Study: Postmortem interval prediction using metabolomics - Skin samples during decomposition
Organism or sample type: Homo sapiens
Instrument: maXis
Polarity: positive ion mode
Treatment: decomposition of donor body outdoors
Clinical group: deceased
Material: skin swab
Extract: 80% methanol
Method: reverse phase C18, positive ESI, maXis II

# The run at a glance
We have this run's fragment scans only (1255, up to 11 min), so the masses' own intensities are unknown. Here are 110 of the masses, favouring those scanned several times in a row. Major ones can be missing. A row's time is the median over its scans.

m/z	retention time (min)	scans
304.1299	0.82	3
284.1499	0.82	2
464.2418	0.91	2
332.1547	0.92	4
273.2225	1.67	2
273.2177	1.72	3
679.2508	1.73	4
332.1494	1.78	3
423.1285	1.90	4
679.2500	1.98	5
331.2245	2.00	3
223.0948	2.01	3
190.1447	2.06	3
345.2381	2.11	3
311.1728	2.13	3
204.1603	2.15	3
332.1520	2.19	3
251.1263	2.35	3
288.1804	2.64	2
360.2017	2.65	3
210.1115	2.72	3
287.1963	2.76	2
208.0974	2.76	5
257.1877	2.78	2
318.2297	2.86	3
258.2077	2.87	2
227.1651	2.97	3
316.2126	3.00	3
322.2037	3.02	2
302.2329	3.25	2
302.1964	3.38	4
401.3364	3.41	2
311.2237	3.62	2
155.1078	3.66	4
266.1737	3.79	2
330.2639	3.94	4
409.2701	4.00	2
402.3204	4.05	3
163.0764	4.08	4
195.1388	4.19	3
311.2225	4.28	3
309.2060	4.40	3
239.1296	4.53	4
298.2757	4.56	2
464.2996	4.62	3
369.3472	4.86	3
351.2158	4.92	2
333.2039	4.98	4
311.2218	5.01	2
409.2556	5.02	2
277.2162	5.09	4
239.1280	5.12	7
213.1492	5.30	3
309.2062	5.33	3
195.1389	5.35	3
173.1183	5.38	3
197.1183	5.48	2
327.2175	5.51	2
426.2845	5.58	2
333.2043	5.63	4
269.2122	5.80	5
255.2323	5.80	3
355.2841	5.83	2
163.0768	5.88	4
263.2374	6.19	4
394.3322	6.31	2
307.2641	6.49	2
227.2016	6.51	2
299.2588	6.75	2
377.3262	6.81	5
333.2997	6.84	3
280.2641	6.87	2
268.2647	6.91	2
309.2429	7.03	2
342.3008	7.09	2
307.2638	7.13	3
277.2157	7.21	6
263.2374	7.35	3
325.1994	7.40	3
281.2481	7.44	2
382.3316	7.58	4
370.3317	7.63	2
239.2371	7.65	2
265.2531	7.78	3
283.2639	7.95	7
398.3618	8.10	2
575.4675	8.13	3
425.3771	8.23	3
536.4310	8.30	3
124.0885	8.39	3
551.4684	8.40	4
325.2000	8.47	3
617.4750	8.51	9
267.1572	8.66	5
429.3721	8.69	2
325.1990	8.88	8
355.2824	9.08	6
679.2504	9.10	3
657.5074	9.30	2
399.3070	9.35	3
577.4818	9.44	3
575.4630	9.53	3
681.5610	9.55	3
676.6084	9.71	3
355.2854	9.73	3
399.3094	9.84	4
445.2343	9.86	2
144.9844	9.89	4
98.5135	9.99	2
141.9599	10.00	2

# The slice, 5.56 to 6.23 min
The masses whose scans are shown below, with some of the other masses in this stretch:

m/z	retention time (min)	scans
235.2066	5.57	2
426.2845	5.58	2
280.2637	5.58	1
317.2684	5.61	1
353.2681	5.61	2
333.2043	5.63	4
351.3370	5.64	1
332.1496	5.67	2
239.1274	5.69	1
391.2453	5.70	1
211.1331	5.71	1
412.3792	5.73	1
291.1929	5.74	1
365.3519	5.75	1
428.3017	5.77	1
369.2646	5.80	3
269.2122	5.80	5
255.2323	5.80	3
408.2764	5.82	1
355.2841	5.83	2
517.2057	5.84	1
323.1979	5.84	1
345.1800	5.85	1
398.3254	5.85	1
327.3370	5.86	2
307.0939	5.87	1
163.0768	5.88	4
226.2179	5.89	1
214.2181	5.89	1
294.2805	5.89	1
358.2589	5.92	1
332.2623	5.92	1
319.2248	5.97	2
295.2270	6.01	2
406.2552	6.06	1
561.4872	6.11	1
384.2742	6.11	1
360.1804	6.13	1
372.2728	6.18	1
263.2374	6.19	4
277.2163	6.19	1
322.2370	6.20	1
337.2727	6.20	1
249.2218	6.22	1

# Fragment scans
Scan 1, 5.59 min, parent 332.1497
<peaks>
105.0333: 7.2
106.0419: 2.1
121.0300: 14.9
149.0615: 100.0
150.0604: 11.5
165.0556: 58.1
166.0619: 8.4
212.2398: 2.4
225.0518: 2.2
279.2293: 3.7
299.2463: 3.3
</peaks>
Best ion formula, uncertain: C18H22NO5+. A better scan would help confirm this.
Peaks: 105.0333 = C7H5O+ | 121.0300 = C7H5O2+ | 149.0615 = C9H9O2+ | 165.0556 = C9H9O3+

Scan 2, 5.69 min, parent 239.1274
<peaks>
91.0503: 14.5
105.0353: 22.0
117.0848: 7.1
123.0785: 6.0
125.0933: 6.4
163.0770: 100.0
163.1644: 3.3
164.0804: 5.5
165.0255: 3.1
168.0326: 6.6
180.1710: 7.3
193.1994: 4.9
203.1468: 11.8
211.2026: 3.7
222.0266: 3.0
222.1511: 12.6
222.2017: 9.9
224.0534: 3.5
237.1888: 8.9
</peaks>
C13H19O4+; most likely C13H18O4 as [M+H]+. No structure assigned.
Peaks: 105.0353 = C7H5O+ | 163.0770 = C10H11O2+ loss of C3H8O2

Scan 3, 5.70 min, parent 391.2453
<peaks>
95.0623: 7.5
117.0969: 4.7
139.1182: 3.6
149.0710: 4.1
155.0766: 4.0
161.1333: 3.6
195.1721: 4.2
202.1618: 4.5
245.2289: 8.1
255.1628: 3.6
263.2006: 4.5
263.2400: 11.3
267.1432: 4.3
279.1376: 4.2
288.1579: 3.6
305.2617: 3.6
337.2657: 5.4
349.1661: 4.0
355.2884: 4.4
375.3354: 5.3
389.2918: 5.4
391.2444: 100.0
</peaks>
Best ion formula, uncertain: C23H35O5+. A better scan would help confirm this.

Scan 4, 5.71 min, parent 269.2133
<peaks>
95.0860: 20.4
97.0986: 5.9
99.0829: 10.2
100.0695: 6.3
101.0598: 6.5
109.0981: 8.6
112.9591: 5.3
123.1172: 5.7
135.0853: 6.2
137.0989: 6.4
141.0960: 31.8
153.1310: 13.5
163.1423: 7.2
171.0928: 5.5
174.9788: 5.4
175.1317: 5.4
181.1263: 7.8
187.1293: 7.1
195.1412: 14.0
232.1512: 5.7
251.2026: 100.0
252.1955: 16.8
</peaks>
Ion formula C16H29O3+; adduct and structure open. A better scan would help confirm this.
Peaks: 95.0860 = C7H11+ | 101.0598 = C5H9O2+ | 123.1172 = C9H15+ | 175.1317 = C9H19O3+ loss of C7H10 | 251.2026 = C16H27O2+ loss of H2O

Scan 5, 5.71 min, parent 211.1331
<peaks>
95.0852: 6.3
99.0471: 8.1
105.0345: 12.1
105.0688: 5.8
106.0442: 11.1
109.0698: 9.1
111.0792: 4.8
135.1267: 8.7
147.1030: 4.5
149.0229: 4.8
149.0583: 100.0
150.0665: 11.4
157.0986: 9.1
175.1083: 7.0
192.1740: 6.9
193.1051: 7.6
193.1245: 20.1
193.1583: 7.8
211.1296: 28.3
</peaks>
Best ion formula, uncertain: C12H19O3+.
Peaks: 95.0852 = C7H11+ | 105.0345 = C7H5O+ | 105.0688 = C8H9+ | 111.0792 = C7H11O+ | 147.1030 = C7H15O3+ loss of C5H4 | 149.0583 = C9H9O2+ | 193.1245 = C12H17O2+ loss of H2O

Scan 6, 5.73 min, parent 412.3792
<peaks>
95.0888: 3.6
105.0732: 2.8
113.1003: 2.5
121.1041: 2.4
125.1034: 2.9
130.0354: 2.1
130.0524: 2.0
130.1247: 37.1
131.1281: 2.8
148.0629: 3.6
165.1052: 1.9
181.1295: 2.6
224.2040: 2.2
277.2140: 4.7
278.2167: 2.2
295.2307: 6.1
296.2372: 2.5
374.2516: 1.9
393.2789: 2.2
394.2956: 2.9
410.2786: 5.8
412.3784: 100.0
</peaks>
Best ion formula, uncertain: C25H50NO3+. A better scan would help confirm this.

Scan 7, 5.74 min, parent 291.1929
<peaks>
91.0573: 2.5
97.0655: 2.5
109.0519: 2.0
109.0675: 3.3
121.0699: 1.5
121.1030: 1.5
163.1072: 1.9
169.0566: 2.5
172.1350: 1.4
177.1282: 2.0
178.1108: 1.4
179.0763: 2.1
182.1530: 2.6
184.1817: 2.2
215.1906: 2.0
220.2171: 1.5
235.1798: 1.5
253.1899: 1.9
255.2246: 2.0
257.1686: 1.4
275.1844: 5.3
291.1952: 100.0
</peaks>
Best ion formula, uncertain: C18H27O3+. A better scan would help confirm this.

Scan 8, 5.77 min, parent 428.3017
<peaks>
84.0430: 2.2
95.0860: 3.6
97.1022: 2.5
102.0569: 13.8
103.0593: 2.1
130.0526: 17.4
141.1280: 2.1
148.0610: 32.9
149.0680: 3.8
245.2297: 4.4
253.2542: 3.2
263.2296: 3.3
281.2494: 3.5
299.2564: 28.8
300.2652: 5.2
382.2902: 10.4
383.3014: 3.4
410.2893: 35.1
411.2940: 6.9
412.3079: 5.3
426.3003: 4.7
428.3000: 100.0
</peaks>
Best ion formula, uncertain: C23H42NO6+. A better scan would help confirm this.
Peaks: 84.0430 = C4H6NO+ | 95.0860 = C7H11+ | 97.1022 = C7H13+ | 141.1280 = C9H17O+ | 148.0610 = C5H10NO4+ | 253.2542 = C17H33O+ | 281.2494 = C18H33O2+ | 299.2564 = C18H35O3+ | 410.2893 = C23H40NO5+ loss of H2O | 428.3000 = precursor

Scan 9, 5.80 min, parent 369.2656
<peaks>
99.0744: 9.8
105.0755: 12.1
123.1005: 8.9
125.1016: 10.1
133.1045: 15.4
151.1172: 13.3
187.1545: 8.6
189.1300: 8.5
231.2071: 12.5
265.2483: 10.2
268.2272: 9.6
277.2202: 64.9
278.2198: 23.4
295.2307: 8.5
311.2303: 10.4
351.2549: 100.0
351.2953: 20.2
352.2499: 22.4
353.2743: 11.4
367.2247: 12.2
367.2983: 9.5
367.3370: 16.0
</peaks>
Best ion formula, uncertain: C21H37O5+. A better scan would help confirm this. Much of the strong signal is not assigned to this ion.

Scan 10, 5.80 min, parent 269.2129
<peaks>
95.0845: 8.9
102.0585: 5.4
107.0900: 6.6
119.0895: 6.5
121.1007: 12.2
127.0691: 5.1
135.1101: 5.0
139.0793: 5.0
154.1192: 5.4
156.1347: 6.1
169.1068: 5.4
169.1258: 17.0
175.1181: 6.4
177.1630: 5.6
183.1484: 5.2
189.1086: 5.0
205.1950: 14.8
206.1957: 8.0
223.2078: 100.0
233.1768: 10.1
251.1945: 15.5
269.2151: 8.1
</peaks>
Best ion formula, uncertain: C16H29O3+. A better scan would help confirm this.
Peaks: 95.0845 = C7H11+ | 121.1007 = C9H13+ | 177.1630 = C13H21+ loss of C3H8O3 | 205.1950 = C15H25+ loss of CH2O2 + H2O | 223.2078 = C15H27O+ loss of CH2O2

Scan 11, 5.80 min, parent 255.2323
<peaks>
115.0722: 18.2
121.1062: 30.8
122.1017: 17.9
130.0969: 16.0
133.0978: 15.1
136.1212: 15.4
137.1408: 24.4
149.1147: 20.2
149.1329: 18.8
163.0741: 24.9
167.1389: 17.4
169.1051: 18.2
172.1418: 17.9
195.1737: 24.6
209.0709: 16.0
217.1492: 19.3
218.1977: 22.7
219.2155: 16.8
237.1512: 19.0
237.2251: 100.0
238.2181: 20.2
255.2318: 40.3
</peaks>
Ion formula C16H31O2+; adduct and structure open. A better scan would help confirm this. Much of the strong signal is not assigned to this ion.

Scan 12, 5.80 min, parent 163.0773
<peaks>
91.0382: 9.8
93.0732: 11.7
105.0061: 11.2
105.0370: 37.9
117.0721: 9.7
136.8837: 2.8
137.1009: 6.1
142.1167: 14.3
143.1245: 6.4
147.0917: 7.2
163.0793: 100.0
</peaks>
Losses from the precursor: CH2O2 to 117.0721.

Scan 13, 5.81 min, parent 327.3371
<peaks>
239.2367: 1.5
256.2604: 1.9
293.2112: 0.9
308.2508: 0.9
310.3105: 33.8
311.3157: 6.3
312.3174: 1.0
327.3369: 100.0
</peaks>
C20H43N2O+; most likely C20H42N2O as [M+H]+. No structure assigned. Class: Fatty Acyls.
Peaks: 239.2367 = C16H31O+ loss of C4H12N2 | 310.3105 = C20H40NO+ loss of NH3 | 327.3369 = precursor

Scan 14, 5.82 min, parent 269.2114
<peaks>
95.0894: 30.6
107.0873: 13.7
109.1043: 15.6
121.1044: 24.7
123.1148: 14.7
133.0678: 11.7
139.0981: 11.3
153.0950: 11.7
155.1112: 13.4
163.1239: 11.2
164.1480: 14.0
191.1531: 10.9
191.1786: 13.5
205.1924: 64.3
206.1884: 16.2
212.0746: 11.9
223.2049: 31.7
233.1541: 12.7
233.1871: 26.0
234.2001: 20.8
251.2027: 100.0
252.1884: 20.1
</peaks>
Losses from the precursor: H2O to 251.2027, CH2O2 to 223.2049. Fragments with one fitting formula: 107.0873 C8H11+.

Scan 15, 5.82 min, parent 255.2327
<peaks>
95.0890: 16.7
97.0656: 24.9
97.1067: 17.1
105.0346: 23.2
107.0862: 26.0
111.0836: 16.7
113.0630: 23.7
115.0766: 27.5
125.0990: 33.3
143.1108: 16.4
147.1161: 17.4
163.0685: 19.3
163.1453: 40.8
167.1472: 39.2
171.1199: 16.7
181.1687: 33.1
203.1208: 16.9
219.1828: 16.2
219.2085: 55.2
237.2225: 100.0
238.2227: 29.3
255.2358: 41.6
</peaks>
Best ion formula, uncertain: C16H31O2+. Much of the strong signal is not assigned to this ion.

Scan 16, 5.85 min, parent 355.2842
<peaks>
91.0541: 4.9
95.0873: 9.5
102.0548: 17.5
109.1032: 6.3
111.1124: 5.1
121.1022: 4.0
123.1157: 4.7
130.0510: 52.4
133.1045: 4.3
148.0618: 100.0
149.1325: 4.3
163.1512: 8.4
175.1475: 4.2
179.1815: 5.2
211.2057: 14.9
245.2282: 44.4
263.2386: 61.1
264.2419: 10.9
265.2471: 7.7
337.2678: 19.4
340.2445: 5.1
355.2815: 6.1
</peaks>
Best ion formula, uncertain: C21H39O4+. A better scan would help confirm this. Much of the strong signal is not assigned to this ion.

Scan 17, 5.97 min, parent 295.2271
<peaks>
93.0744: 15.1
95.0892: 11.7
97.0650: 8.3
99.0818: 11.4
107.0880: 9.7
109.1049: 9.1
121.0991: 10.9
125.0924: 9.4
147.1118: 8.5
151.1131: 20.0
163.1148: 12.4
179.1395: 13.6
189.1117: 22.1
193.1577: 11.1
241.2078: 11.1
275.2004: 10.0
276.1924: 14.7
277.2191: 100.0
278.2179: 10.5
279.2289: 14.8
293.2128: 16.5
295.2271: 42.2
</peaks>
Ion formula C18H31O3+; adduct and structure open.

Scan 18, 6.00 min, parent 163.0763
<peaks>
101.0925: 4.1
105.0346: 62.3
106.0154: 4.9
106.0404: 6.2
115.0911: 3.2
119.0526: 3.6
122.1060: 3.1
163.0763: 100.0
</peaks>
Ion formula C10H11O2+; adduct and structure open. A better scan would help confirm this.
Peaks: 105.0346 = C7H5O+ loss of C3H6O | 163.0763 = precursor
Candidates for C10H10O2 [M+H]+, with the chance of each: Allyl benzoate, C=CCOC(=O)c1ccccc1, p=0.23 | Benzoylacetone, CC(=O)CC(=O)c1ccccc1, p=0.10 | 1-hexa-1,3,5-triynoxybutan-2-ol, C#CC#CC#COCC(O)CC, p=0.08 | something else, p=0.59

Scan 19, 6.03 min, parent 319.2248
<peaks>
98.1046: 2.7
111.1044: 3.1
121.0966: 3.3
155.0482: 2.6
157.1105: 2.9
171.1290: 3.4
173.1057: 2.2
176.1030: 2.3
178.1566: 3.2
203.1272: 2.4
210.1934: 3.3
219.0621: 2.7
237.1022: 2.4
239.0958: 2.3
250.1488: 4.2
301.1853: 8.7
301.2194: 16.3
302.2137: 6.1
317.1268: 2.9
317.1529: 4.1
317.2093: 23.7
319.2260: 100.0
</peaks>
Best ion formula, uncertain: C20H31O3+.

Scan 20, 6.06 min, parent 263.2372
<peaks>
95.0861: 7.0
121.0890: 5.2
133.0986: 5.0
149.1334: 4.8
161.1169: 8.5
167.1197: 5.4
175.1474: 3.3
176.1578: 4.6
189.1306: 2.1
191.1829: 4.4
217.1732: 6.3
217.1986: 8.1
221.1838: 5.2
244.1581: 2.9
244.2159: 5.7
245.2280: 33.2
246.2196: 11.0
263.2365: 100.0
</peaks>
Best ion formula, uncertain: C18H31O+.

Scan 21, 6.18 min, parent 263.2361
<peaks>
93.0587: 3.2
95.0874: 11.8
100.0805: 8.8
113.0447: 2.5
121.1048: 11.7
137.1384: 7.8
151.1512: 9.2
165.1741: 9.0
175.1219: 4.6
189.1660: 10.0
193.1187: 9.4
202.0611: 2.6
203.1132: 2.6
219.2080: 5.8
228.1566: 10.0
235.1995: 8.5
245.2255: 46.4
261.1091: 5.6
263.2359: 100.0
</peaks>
Best ion formula, uncertain: C18H31O+.

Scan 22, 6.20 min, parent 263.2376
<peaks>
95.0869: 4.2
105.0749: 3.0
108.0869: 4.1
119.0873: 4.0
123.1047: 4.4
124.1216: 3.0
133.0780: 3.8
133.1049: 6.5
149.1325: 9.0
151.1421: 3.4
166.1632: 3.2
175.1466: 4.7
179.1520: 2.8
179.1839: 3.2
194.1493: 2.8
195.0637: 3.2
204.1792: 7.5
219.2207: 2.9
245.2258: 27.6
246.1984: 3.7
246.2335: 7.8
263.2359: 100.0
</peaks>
Best ion formula, uncertain: C18H31O+.

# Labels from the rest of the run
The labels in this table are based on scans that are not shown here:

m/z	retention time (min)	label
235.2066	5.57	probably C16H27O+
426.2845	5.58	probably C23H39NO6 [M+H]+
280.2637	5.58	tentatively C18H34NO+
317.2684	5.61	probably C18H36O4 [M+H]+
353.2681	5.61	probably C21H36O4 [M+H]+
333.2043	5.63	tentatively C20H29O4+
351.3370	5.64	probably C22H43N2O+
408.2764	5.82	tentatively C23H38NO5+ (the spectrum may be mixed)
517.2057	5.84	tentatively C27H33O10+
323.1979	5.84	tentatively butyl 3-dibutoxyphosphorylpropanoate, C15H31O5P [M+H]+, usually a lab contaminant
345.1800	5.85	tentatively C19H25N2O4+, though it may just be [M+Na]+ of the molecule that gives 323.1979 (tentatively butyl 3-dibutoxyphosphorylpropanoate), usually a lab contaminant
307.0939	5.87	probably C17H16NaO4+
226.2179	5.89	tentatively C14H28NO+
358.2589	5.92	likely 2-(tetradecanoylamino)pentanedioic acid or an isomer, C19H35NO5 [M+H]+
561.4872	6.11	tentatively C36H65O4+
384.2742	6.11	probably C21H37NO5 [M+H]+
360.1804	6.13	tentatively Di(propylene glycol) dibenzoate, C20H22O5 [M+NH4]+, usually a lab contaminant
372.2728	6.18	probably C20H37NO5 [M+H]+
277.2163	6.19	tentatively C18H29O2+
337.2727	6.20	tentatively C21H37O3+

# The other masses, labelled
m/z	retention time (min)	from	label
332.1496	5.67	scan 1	tentatively C18H22NO5+
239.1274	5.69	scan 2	probably C13H18O4 [M+H]+
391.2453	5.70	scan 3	tentatively C23H35O5+
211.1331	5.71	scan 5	tentatively C12H19O3+
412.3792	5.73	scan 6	tentatively C25H50NO3+
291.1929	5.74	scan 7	tentatively C18H27O3+
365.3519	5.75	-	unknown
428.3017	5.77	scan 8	tentatively C23H42NO6+
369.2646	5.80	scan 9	tentatively C21H37O5+ (the spectrum may be mixed)
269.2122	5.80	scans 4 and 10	probably C16H29O3+
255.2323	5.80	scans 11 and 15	probably C16H31O2+ (the spectrum may be mixed)
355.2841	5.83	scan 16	tentatively C21H39O4+ (the spectrum may be mixed)
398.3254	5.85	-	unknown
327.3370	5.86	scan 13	probably C20H42N2O [M+H]+
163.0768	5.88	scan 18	probably C10H11O2+
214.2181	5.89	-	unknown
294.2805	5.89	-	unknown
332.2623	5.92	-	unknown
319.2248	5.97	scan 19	tentatively C20H31O3+
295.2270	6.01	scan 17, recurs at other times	probably C18H31O3+ (perhaps background, or a peak's tail)
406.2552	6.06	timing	probably [M+Na]+ of the molecule that gives 384.2742 (C21H37NO5)
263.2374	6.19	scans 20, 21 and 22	tentatively C18H31O+
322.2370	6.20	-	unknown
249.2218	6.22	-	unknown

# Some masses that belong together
- At 6.11 min, 2 masses probably come from one molecule, C21H37NO5: 384.2742 [M+H]+ and 406.2552 [M+Na]+.